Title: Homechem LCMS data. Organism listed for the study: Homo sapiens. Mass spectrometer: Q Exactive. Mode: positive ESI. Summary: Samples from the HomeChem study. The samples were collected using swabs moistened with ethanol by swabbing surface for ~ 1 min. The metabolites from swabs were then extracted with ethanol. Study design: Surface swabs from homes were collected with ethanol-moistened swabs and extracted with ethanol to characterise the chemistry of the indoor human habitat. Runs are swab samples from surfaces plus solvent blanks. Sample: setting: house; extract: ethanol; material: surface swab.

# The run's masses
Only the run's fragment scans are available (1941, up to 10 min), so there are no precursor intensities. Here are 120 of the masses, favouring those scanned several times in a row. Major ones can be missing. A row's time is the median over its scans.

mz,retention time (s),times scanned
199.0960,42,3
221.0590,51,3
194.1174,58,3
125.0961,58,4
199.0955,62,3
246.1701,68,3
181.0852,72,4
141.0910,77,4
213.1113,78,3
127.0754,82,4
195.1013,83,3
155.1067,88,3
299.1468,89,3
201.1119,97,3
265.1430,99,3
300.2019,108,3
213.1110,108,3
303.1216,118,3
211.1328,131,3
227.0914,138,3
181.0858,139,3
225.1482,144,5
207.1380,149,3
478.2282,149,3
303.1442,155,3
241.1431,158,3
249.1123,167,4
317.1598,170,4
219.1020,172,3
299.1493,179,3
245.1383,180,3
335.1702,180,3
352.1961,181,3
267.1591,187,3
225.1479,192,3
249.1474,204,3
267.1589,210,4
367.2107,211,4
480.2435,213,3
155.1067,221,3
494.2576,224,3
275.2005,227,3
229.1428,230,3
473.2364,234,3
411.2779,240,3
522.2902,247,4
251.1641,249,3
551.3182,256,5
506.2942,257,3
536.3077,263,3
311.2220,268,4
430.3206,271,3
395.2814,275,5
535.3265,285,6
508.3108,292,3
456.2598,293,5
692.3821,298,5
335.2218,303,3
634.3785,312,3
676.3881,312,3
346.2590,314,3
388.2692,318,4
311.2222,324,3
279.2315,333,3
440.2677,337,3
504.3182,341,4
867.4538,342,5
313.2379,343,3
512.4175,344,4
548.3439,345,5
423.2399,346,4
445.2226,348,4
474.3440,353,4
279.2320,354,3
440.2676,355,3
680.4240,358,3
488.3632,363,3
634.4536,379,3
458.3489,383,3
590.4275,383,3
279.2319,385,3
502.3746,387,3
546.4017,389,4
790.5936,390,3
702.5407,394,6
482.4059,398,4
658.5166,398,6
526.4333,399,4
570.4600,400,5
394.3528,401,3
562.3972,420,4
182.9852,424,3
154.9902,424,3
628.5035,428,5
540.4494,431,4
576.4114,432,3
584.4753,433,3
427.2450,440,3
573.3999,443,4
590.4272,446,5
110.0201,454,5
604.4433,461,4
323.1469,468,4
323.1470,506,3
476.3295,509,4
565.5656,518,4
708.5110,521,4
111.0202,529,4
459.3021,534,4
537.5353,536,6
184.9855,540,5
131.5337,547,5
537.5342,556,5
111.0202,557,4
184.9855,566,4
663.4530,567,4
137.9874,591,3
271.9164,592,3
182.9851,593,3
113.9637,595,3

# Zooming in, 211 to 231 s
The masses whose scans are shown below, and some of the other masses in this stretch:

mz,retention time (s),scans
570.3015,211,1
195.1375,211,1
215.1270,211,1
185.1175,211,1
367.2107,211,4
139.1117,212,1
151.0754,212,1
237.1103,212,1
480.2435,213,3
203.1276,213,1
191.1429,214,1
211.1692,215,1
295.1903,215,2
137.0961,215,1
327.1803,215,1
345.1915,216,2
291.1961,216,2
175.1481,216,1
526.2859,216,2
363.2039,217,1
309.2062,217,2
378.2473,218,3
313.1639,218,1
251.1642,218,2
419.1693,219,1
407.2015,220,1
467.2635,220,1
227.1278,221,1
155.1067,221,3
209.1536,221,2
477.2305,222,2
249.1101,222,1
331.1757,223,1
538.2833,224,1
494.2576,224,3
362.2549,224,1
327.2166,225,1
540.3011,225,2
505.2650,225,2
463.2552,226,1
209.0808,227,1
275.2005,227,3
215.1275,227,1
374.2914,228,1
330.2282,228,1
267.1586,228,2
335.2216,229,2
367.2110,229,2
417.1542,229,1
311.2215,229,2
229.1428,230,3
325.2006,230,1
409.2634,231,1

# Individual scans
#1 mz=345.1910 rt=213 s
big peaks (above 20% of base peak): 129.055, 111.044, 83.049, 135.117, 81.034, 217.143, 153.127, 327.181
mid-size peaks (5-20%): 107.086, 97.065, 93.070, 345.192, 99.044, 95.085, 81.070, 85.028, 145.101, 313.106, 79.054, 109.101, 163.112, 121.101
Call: The ion is C17H29O7+.
Annotated peaks: m/z 79.054 C6H7+; m/z 81.034 C5H5O+; m/z 81.070 C6H9+; m/z 83.049 C5H7O+; m/z 85.028 C4H5O2+; m/z 93.070 C7H9+; m/z 95.085 C7H11+; m/z 97.065 C6H9O+; m/z 99.044 C5H7O2+; m/z 107.086 C8H11+; m/z 109.101 C8H13+; m/z 111.044 C6H7O2+; m/z 129.055 C6H9O3+; m/z 135.117 C10H15+; m/z 145.101 C11H13+; m/z 153.127 C10H17O+; m/z 163.112 C11H15O+; m/z 217.143 C11H21O4+; m/z 327.181 C17H27O6+; m/z 345.192 C17H29O7+ (precursor)

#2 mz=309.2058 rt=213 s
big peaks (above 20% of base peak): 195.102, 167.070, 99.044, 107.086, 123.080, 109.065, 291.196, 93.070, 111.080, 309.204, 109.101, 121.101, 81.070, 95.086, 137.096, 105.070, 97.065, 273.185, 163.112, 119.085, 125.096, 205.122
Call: The ion is C18H29O4+.
Annotated peaks: m/z 81.070 C6H9+; m/z 93.070 C7H9+; m/z 95.086 C7H11+; m/z 97.065 C6H9O+; m/z 99.044 C5H7O2+; m/z 105.070 C8H9+; m/z 107.086 C8H11+; m/z 109.065 C7H9O+; m/z 109.101 C8H13+; m/z 111.080 C7H11O+; m/z 119.085 C9H11+; m/z 137.096 C9H13O+; m/z 163.112 C11H15O+; m/z 167.070 C9H11O3+; m/z 195.102 C11H15O3+; m/z 205.122 C13H17O2+; m/z 273.185 C18H25O2+; m/z 291.196 C18H27O3+; m/z 309.204 C18H29O4+ (precursor)

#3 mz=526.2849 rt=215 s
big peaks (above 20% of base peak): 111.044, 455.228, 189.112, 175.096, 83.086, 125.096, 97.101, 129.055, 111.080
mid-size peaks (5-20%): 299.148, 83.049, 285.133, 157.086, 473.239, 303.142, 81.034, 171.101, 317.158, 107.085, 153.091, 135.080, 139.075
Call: C23H44NO12+; most likely C23H40O12 as [M+NH4]+. No structure assigned. Likely class: Carboxylic acids and derivatives.
Annotated peaks: m/z 81.034 C5H5O+; m/z 83.049 C5H7O+; m/z 83.086 C6H11+; m/z 97.101 C7H13+; m/z 107.085 C8H11+; m/z 111.044 C6H7O2+; m/z 111.080 C7H11O+; m/z 129.055 C6H9O3+; m/z 139.075 C8H11O2+; m/z 153.091 C9H13O2+; m/z 157.086 C8H13O3+; m/z 171.101 C9H15O3+; m/z 175.096 C8H15O4+; m/z 189.112 C9H17O4+; m/z 285.133 C14H21O6+; m/z 455.228 C23H35O9+; m/z 473.239 C23H37O10+

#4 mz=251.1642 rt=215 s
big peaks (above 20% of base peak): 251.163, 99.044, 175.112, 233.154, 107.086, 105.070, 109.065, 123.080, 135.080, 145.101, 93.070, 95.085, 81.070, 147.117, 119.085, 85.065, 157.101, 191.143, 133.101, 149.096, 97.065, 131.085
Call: The ion is C15H23O3+.
Annotated peaks: m/z 81.070 C6H9+; m/z 85.065 C5H9O+; m/z 93.070 C7H9+; m/z 95.085 C7H11+; m/z 97.065 C6H9O+; m/z 99.044 C5H7O2+; m/z 105.070 C8H9+; m/z 107.086 C8H11+; m/z 109.065 C7H9O+; m/z 119.085 C9H11+; m/z 131.085 C10H11+; m/z 133.101 C10H13+; m/z 145.101 C11H13+; m/z 147.117 C11H15+; m/z 149.096 C10H13O+; m/z 157.101 C12H13+; m/z 175.112 C12H15O+; m/z 191.143 C13H19O+; m/z 233.154 C15H21O2+; m/z 251.163 C15H23O3+ (precursor)

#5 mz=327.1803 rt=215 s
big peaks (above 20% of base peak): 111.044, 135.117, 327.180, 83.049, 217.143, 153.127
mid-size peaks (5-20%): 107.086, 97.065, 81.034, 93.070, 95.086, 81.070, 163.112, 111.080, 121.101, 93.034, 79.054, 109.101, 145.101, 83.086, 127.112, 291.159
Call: The ion is C17H27O6+. A better scan would help confirm this.
Annotated peaks: m/z 79.054 C6H7+; m/z 81.034 C5H5O+; m/z 81.070 C6H9+; m/z 83.049 C5H7O+; m/z 83.086 C6H11+; m/z 93.034 C6H5O+; m/z 93.070 C7H9+; m/z 95.086 C7H11+; m/z 97.065 C6H9O+; m/z 107.086 C8H11+; m/z 109.101 C8H13+; m/z 111.044 C6H7O2+; m/z 111.080 C7H11O+; m/z 127.112 C8H15O+; m/z 135.117 C10H15+; m/z 145.101 C11H13+; m/z 153.127 C10H17O+; m/z 163.112 C11H15O+; m/z 217.143 C11H21O4+; m/z 291.159 C17H23O4+; m/z 327.180 C17H27O6+ (precursor)

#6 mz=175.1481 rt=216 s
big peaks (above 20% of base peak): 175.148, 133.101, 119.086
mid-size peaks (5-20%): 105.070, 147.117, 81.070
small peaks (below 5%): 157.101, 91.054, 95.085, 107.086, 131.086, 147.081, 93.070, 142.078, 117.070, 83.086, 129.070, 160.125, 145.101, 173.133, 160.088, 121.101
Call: The ion is C13H19+.
Annotated peaks: m/z 81.070 C6H9+; m/z 91.054 C7H7+; m/z 93.070 C7H9+; m/z 95.085 C7H11+; m/z 105.070 C8H9+; m/z 107.086 C8H11+; m/z 119.086 C9H11+; m/z 131.086 C10H11+; m/z 133.101 C10H13+; m/z 147.117 C11H15+; m/z 175.148 C13H19+ (precursor)
Candidates for C13H20O [M+H-H2O]+, with the chance of each: 0.12 2,5,5-trimethyl-1,3,6,7-tetrahydronaphthalen-2-ol, CC1(O)CC=C2C(=CCCC2(C)C)C1; 0.03 CC1=CC2=CC(O)CC(C)(C)C2CC1 (in silico); 0.85 something else

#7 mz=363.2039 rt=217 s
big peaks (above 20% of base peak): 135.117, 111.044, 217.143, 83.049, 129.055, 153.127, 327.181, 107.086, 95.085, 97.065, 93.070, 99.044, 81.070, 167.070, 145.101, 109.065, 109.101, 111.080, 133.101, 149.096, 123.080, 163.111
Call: By mass alone: 163.111 C11H15O+, 153.127 C10H17O+, 149.096 C10H13O+, 145.101 C11H13+, 135.117 C10H15+, 133.101 C10H13+, 129.055 C6H9O3+, 111.080 C7H11O+, 111.044 C6H7O2+, 109.101 C8H13+, 109.065 C7H9O+, 107.086 C8H11+, 99.044 C5H7O2+, 97.065 C6H9O+, 95.085 C7H11+, 93.070 C7H9+, 83.049 C5H7O+, 81.070 C6H9+.

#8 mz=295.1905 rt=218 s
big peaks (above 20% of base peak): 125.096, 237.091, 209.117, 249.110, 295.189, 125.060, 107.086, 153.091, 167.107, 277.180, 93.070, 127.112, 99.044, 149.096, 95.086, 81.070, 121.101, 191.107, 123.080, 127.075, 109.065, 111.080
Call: The ion is C17H27O4+.
Annotated peaks: m/z 81.070 C6H9+; m/z 93.070 C7H9+; m/z 95.086 C7H11+; m/z 99.044 C5H7O2+; m/z 107.086 C8H11+; m/z 109.065 C7H9O+; m/z 111.080 C7H11O+; m/z 125.060 C7H9O2+; m/z 127.075 C7H11O2+; m/z 127.112 C8H15O+; m/z 149.096 C10H13O+; m/z 153.091 C9H13O2+; m/z 167.107 C10H15O2+; m/z 191.107 C12H15O2+; m/z 209.117 C12H17O3+; m/z 277.180 C17H25O3+; m/z 295.189 C17H27O4+ (precursor)

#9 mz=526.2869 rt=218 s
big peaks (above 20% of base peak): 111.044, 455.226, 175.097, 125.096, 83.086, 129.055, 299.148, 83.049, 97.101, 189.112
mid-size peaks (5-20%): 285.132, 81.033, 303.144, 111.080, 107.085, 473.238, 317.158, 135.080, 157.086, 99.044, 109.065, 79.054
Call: C23H44NO12+; most likely C23H40O12 as [M+NH4]+. No structure assigned. Likely class: Carboxylic acids and derivatives.
Annotated peaks: m/z 79.054 C6H7+; m/z 81.033 C5H5O+; m/z 83.049 C5H7O+; m/z 83.086 C6H11+; m/z 97.101 C7H13+; m/z 99.044 C5H7O2+; m/z 107.085 C8H11+; m/z 109.065 C7H9O+; m/z 111.044 C6H7O2+; m/z 111.080 C7H11O+; m/z 129.055 C6H9O3+; m/z 157.086 C8H13O3+; m/z 175.097 C8H15O4+; m/z 189.112 C9H17O4+; m/z 303.144 C14H23O7+; m/z 455.226 C23H35O9+; m/z 473.238 C23H37O10+

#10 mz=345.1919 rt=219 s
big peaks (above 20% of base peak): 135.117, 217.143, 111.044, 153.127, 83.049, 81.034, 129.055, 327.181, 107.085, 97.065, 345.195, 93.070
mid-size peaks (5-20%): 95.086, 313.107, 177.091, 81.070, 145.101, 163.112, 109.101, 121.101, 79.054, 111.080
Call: C17H29O7+; most likely C17H28O7 as [M+H]+. No structure assigned.
Annotated peaks: m/z 79.054 C6H7+; m/z 81.034 C5H5O+; m/z 81.070 C6H9+; m/z 83.049 C5H7O+; m/z 93.070 C7H9+; m/z 95.086 C7H11+; m/z 97.065 C6H9O+; m/z 107.085 C8H11+; m/z 109.101 C8H13+; m/z 111.044 C6H7O2+; m/z 111.080 C7H11O+; m/z 129.055 C6H9O3+; m/z 135.117 C10H15+; m/z 145.101 C11H13+; m/z 153.127 C10H17O+; m/z 163.112 C11H15O+; m/z 177.091 C11H13O2+; m/z 217.143 C11H21O4+
Candidates for C17H28O7 [M+H]+, with the chance of each: 0.13 O=C(O)CCCCCCCCCC(=O)OC1COC2C(O)COC12 (in silico); 0.87 something else

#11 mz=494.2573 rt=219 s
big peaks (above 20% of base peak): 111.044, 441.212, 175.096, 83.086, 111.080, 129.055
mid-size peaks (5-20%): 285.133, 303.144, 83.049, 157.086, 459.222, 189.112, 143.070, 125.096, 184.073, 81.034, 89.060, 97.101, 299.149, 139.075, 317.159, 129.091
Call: Ion formula probably C22H40NO11+.
Annotated peaks: m/z 81.034 C5H5O+; m/z 83.049 C5H7O+; m/z 83.086 C6H11+; m/z 89.060 C4H9O2+; m/z 97.101 C7H13+; m/z 111.044 C6H7O2+; m/z 111.080 C7H11O+; m/z 129.055 C6H9O3+; m/z 129.091 C7H13O2+; m/z 139.075 C8H11O2+; m/z 143.070 C7H11O3+; m/z 157.086 C8H13O3+; m/z 175.096 C8H15O4+; m/z 189.112 C9H17O4+; m/z 285.133 C14H21O6+; m/z 299.149 C15H23O6+; m/z 303.144 C14H23O7+; m/z 317.159 C15H25O7+; m/z 441.212 C22H33O9+; m/z 459.222 C22H35O10+

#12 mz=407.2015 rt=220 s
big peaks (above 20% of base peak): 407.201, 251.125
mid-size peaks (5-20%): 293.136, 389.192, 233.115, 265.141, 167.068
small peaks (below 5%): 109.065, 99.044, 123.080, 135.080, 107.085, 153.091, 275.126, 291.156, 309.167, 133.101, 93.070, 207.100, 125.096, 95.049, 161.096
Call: No confident match or formula.

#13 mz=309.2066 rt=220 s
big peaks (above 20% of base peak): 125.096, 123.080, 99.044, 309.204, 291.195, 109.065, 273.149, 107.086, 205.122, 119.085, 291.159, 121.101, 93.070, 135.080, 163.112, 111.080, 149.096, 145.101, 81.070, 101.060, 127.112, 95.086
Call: The ion is C18H29O4+.
Annotated peaks: m/z 81.070 C6H9+; m/z 93.070 C7H9+; m/z 95.086 C7H11+; m/z 99.044 C5H7O2+; m/z 101.060 C5H9O2+; m/z 107.086 C8H11+; m/z 109.065 C7H9O+; m/z 111.080 C7H11O+; m/z 119.085 C9H11+; m/z 127.112 C8H15O+; m/z 145.101 C11H13+; m/z 149.096 C10H13O+; m/z 163.112 C11H15O+; m/z 205.122 C13H17O2+; m/z 291.195 C18H27O3+; m/z 309.204 C18H29O4+ (precursor)

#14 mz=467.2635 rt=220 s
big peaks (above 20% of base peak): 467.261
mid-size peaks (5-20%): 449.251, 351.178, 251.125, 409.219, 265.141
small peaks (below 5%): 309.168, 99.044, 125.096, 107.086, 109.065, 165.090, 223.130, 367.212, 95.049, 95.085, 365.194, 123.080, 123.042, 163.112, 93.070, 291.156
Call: Ion formula probably C23H40NaO8+. A better scan would help confirm this.
Annotated peaks: m/z 93.070 C7H9+; m/z 95.049 C6H7O+; m/z 95.085 C7H11+; m/z 99.044 C5H7O2+; m/z 107.086 C8H11+; m/z 109.065 C7H9O+; m/z 123.042 C5H8NaO2+; m/z 163.112 C11H15O+; m/z 165.090 C8H14NaO2+; m/z 223.130 C11H20NaO3+; m/z 251.125 C12H20NaO4+; m/z 265.141 C13H22NaO4+; m/z 291.156 C15H24NaO4+; m/z 309.168 C15H26NaO5+; m/z 351.178 C17H28NaO6+; m/z 365.194 C18H30NaO6+; m/z 367.212 C20H31O6+; m/z 409.219 C20H34NaO7+; m/z 449.251 C23H38NaO7+; m/z 467.261 C23H40NaO8+ (precursor)

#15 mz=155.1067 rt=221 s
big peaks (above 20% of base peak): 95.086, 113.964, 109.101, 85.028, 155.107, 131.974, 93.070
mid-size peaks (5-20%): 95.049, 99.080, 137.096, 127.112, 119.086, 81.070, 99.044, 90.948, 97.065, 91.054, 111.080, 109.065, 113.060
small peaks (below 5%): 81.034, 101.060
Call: C9H15O2+; most likely C9H14O2 as [M+H]+. No structure assigned.
Annotated peaks: m/z 81.034 C5H5O+; m/z 81.070 C6H9+; m/z 85.028 C4H5O2+; m/z 91.054 C7H7+; m/z 93.070 C7H9+; m/z 95.049 C6H7O+; m/z 95.086 C7H11+; m/z 97.065 C6H9O+; m/z 99.044 C5H7O2+; m/z 99.080 C6H11O+; m/z 101.060 C5H9O2+; m/z 109.065 C7H9O+; m/z 109.101 C8H13+; m/z 111.080 C7H11O+; m/z 113.060 C6H9O2+; m/z 119.086 C9H11+; m/z 127.112 C8H15O+; m/z 137.096 C9H13O+; m/z 155.107 C9H15O2+ (precursor)
Candidates for C9H14O2 [M+H]+, with the chance of each: 0.14 5-pent-1-enyloxolan-2-one, CCCC=CC1CCC(=O)O1; 0.04 5-(3-methylbut-1-enyl)oxolan-2-one, CC(C)C=CC1CCC(=O)O1; 0.82 something else

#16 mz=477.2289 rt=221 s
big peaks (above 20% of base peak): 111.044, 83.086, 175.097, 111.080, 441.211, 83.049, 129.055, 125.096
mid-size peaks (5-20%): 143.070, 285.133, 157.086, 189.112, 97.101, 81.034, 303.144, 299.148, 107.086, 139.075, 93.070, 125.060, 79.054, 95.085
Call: By mass alone: 157.086 C8H13O3+, 143.070 C7H11O3+, 129.055 C6H9O3+, 125.060 C7H9O2+, 111.080 C7H11O+, 111.044 C6H7O2+, 107.086 C8H11+, 97.101 C7H13+, 95.085 C7H11+, 93.070 C7H9+, 83.086 C6H11+, 83.049 C5H7O+, 81.034 C5H5O+, 79.054 C6H7+.

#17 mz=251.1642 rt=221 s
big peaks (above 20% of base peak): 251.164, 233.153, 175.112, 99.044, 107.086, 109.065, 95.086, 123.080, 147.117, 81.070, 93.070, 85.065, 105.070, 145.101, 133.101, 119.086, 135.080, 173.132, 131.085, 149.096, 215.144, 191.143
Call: The ion is C15H23O3+.
Annotated peaks: m/z 81.070 C6H9+; m/z 85.065 C5H9O+; m/z 93.070 C7H9+; m/z 95.086 C7H11+; m/z 99.044 C5H7O2+; m/z 105.070 C8H9+; m/z 107.086 C8H11+; m/z 109.065 C7H9O+; m/z 119.086 C9H11+; m/z 131.085 C10H11+; m/z 133.101 C10H13+; m/z 145.101 C11H13+; m/z 147.117 C11H15+; m/z 149.096 C10H13O+; m/z 173.132 C13H17+; m/z 175.112 C12H15O+; m/z 191.143 C13H19O+; m/z 215.144 C15H19O+; m/z 233.153 C15H21O2+; m/z 251.164 C15H23O3+ (precursor)

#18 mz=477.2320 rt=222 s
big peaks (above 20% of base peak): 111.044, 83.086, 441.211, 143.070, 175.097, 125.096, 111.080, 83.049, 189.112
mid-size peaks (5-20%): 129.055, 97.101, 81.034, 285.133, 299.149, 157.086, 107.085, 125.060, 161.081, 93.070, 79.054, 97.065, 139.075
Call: Tentative formulas, best first: C22H37O11+, score 0.71. The first would be C22H36O11 as [M+H]+. Assuming C22H37O11+: fragments: 441.211 C22H33O9+, 299.149 C15H23O6+, 285.133 C14H21O6+, 189.112 C9H17O4+, 175.097 C8H15O4+, 161.081 C7H13O4+, 157.086 C8H13O3+, 143.070 C7H11O3+, 139.075 C8H11O2+, 129.055 C6H9O3+, 125.060 C7H9O2+, 111.080 C7H11O+, 111.044 C6H7O2+, 107.085 C8H11+, 97.101 C7H13+, 97.065 C6H9O+, 93.070 C7H9+, 83.086 C6H11+, 83.049 C5H7O+, 81.034 C5H5O+, 79.054 C6H7+. Mass differences fit 2 H2O to 441.211.

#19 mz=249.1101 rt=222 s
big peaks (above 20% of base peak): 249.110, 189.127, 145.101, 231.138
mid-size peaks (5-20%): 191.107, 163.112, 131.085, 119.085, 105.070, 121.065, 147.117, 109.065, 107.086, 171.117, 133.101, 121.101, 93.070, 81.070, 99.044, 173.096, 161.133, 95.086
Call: C12H18NaO4+; most likely C12H18O4 as [M+Na]+. No structure assigned. This ion alone may not settle the call.
Annotated peaks: m/z 81.070 C6H9+; m/z 93.070 C7H9+; m/z 95.086 C7H11+; m/z 99.044 C5H7O2+; m/z 105.070 C8H9+; m/z 107.086 C8H11+; m/z 109.065 C7H9O+; m/z 119.085 C9H11+; m/z 121.065 C8H9O+; m/z 131.085 C10H11+; m/z 133.101 C10H13+; m/z 145.101 C11H13+; m/z 147.117 C11H15+; m/z 163.112 C11H15O+; m/z 173.096 C12H13O+; m/z 191.107 C12H15O2+; m/z 249.110 C12H18NaO4+ (precursor)

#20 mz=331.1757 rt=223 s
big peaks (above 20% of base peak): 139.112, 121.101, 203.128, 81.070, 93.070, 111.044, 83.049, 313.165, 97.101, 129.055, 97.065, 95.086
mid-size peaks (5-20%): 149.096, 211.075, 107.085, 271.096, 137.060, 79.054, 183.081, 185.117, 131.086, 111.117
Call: The ion is C16H27O7+.
Annotated peaks: m/z 79.054 C6H7+; m/z 81.070 C6H9+; m/z 83.049 C5H7O+; m/z 93.070 C7H9+; m/z 95.086 C7H11+; m/z 97.065 C6H9O+; m/z 97.101 C7H13+; m/z 107.085 C8H11+; m/z 111.044 C6H7O2+; m/z 111.117 C8H15+; m/z 129.055 C6H9O3+; m/z 131.086 C10H11+; m/z 137.060 C8H9O2+; m/z 139.112 C9H15O+; m/z 149.096 C10H13O+; m/z 183.081 C13H11O+; m/z 185.117 C10H17O3+; m/z 203.128 C10H19O4+; m/z 313.165 C16H25O6+

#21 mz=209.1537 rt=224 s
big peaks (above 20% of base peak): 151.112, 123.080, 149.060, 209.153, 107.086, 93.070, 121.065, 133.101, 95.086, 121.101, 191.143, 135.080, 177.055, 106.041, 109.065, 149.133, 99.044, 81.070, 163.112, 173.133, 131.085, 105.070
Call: C13H21O2+; most likely C13H20O2 as [M+H]+. No structure assigned.
Annotated peaks: m/z 81.070 C6H9+; m/z 93.070 C7H9+; m/z 95.086 C7H11+; m/z 99.044 C5H7O2+; m/z 105.070 C8H9+; m/z 106.041 C7H6O+•; m/z 107.086 C8H11+; m/z 109.065 C7H9O+; m/z 121.065 C8H9O+; m/z 131.085 C10H11+; m/z 133.101 C10H13+; m/z 149.133 C11H17+; m/z 151.112 C10H15O+; m/z 163.112 C11H15O+; m/z 173.133 C13H17+; m/z 191.143 C13H19O+; m/z 209.153 C13H21O2+ (precursor)

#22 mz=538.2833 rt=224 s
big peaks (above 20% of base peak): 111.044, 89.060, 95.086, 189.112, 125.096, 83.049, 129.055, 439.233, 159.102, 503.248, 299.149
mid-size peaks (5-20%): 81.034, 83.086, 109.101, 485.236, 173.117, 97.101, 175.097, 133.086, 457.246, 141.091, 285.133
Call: Tentative formulas, best first: C28H44NO7S+, score 0.85. Assuming C28H44NO7S+: fragments: 503.248 C28H39O6S+, 485.236 C28H37O5S+, 299.149 C15H23O6+, 285.133 C14H21O6+, 189.112 C9H17O4+, 175.097 C8H15O4+, 173.117 C9H17O3+, 159.102 C8H15O3+, 141.091 C8H13O2+, 129.055 C6H9O3+, 111.044 C6H7O2+, 109.101 C8H13+, 97.101 C7H13+, 95.086 C7H11+, 83.086 C6H11+, 83.049 C5H7O+, 81.034 C5H5O+.

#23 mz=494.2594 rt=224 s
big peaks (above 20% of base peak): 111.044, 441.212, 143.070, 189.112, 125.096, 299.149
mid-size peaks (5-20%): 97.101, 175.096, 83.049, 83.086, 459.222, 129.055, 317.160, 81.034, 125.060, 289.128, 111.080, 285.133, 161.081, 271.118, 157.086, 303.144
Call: Ion formula probably C22H40NO11+.
Annotated peaks: m/z 81.034 C5H5O+; m/z 83.049 C5H7O+; m/z 83.086 C6H11+; m/z 97.101 C7H13+; m/z 111.044 C6H7O2+; m/z 111.080 C7H11O+; m/z 125.060 C7H9O2+; m/z 129.055 C6H9O3+; m/z 143.070 C7H11O3+; m/z 157.086 C8H13O3+; m/z 161.081 C7H13O4+; m/z 175.096 C8H15O4+; m/z 189.112 C9H17O4+; m/z 271.118 C13H19O6+; m/z 285.133 C14H21O6+; m/z 289.128 C13H21O7+; m/z 299.149 C15H23O6+; m/z 303.144 C14H23O7+; m/z 317.160 C15H25O7+; m/z 441.212 C22H33O9+; m/z 459.222 C22H35O10+

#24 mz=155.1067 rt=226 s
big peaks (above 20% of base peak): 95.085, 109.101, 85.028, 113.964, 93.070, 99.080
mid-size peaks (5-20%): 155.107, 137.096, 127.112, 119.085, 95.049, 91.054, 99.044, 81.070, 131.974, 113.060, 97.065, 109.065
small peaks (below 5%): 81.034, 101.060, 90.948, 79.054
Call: The ion is C9H15O2+.
Annotated peaks: m/z 81.034 C5H5O+; m/z 81.070 C6H9+; m/z 85.028 C4H5O2+; m/z 91.054 C7H7+; m/z 93.070 C7H9+; m/z 95.049 C6H7O+; m/z 95.085 C7H11+; m/z 97.065 C6H9O+; m/z 99.044 C5H7O2+; m/z 99.080 C6H11O+; m/z 109.065 C7H9O+; m/z 109.101 C8H13+; m/z 113.060 C6H9O2+; m/z 119.085 C9H11+; m/z 127.112 C8H15O+; m/z 137.096 C9H13O+; m/z 155.107 C9H15O2+ (precursor)

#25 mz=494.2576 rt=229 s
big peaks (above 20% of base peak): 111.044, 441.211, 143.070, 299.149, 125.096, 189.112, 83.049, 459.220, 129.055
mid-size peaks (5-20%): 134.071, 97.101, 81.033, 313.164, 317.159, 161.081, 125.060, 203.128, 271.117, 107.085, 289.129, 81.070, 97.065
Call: Ion formula probably C22H40NO11+.
Annotated peaks: m/z 81.033 C5H5O+; m/z 81.070 C6H9+; m/z 83.049 C5H7O+; m/z 97.065 C6H9O+; m/z 97.101 C7H13+; m/z 107.085 C8H11+; m/z 111.044 C6H7O2+; m/z 125.060 C7H9O2+; m/z 129.055 C6H9O3+; m/z 143.070 C7H11O3+; m/z 161.081 C7H13O4+; m/z 189.112 C9H17O4+; m/z 203.128 C10H19O4+; m/z 271.117 C13H19O6+; m/z 289.129 C13H21O7+; m/z 299.149 C15H23O6+; m/z 313.164 C16H25O6+; m/z 317.159 C15H25O7+; m/z 441.211 C22H33O9+

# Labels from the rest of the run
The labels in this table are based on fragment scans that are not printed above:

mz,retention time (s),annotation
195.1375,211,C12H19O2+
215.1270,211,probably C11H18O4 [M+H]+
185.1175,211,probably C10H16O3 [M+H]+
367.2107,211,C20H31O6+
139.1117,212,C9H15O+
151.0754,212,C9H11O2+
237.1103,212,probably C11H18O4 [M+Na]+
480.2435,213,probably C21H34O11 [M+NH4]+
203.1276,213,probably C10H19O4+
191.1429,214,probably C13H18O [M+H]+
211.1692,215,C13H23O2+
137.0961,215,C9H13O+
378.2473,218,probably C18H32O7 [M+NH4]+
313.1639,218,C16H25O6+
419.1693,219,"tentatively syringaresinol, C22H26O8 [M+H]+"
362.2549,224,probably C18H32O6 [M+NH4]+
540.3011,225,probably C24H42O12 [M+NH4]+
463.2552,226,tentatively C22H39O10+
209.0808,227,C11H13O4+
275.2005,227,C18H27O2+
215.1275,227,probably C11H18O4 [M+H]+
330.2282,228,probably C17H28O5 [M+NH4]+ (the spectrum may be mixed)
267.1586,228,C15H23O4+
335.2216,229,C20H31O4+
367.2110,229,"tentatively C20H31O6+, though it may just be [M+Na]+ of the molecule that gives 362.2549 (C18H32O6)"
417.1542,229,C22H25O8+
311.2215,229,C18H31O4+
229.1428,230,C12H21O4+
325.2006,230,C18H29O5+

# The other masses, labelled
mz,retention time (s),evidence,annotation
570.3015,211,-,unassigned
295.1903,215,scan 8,C17H27O4+
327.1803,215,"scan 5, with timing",probably [M+H-H2O]+ of the molecule that gives 345.1915 (C17H28O7)
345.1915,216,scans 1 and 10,probably C17H28O7 [M+H]+
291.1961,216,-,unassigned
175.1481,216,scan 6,C13H19+
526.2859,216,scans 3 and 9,probably C23H40O12 [M+NH4]+
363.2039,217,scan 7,unassigned
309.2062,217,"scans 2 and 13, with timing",probably [2M+H]+ of the molecule that gives 155.1067 (C9H14O2)
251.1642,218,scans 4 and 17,C15H23O3+
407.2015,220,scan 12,unassigned
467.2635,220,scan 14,tentatively C23H40NaO8+
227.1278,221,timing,probably [M+H]+ of the molecule that gives 249.1101 (C12H18O4)
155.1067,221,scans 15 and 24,probably C9H14O2 [M+H]+
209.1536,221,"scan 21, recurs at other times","probably C13H20O2 [M+H]+ (perhaps background, or a peak's tail)"
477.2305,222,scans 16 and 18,unassigned
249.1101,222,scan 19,probably C12H18O4 [M+Na]+
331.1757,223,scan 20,C16H27O7+
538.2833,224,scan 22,unassigned
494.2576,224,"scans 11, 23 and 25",tentatively C22H40NO11+
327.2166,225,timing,probably [M+H-H2O]+ of the molecule that gives 362.2549 (C18H32O6)
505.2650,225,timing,probably [M+H-H2O]+ of the molecule that gives 540.3011 (C24H42O12)
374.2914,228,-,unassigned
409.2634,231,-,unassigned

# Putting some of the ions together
- At 216 s, 2 masses probably come from one molecule, C17H28O7: 345.1915 [M+H]+ and 327.1803 [M+H-H2O]+.
- At 221 s, 2 masses probably come from one molecule, C9H14O2: 155.1067 [M+H]+ and 309.2062 [2M+H]+.
- At 222 s, 2 masses probably come from one molecule, C12H18O4: 249.1101 [M+Na]+ and 227.1278 [M+H]+.
- At 224 s, 2 masses probably come from one molecule, C18H32O6: 362.2549 [M+NH4]+ and 327.2166 [M+H-H2O]+.
- At 225 s, 2 masses probably come from one molecule, C24H42O12: 540.3011 [M+NH4]+ and 505.2650 [M+H-H2O]+.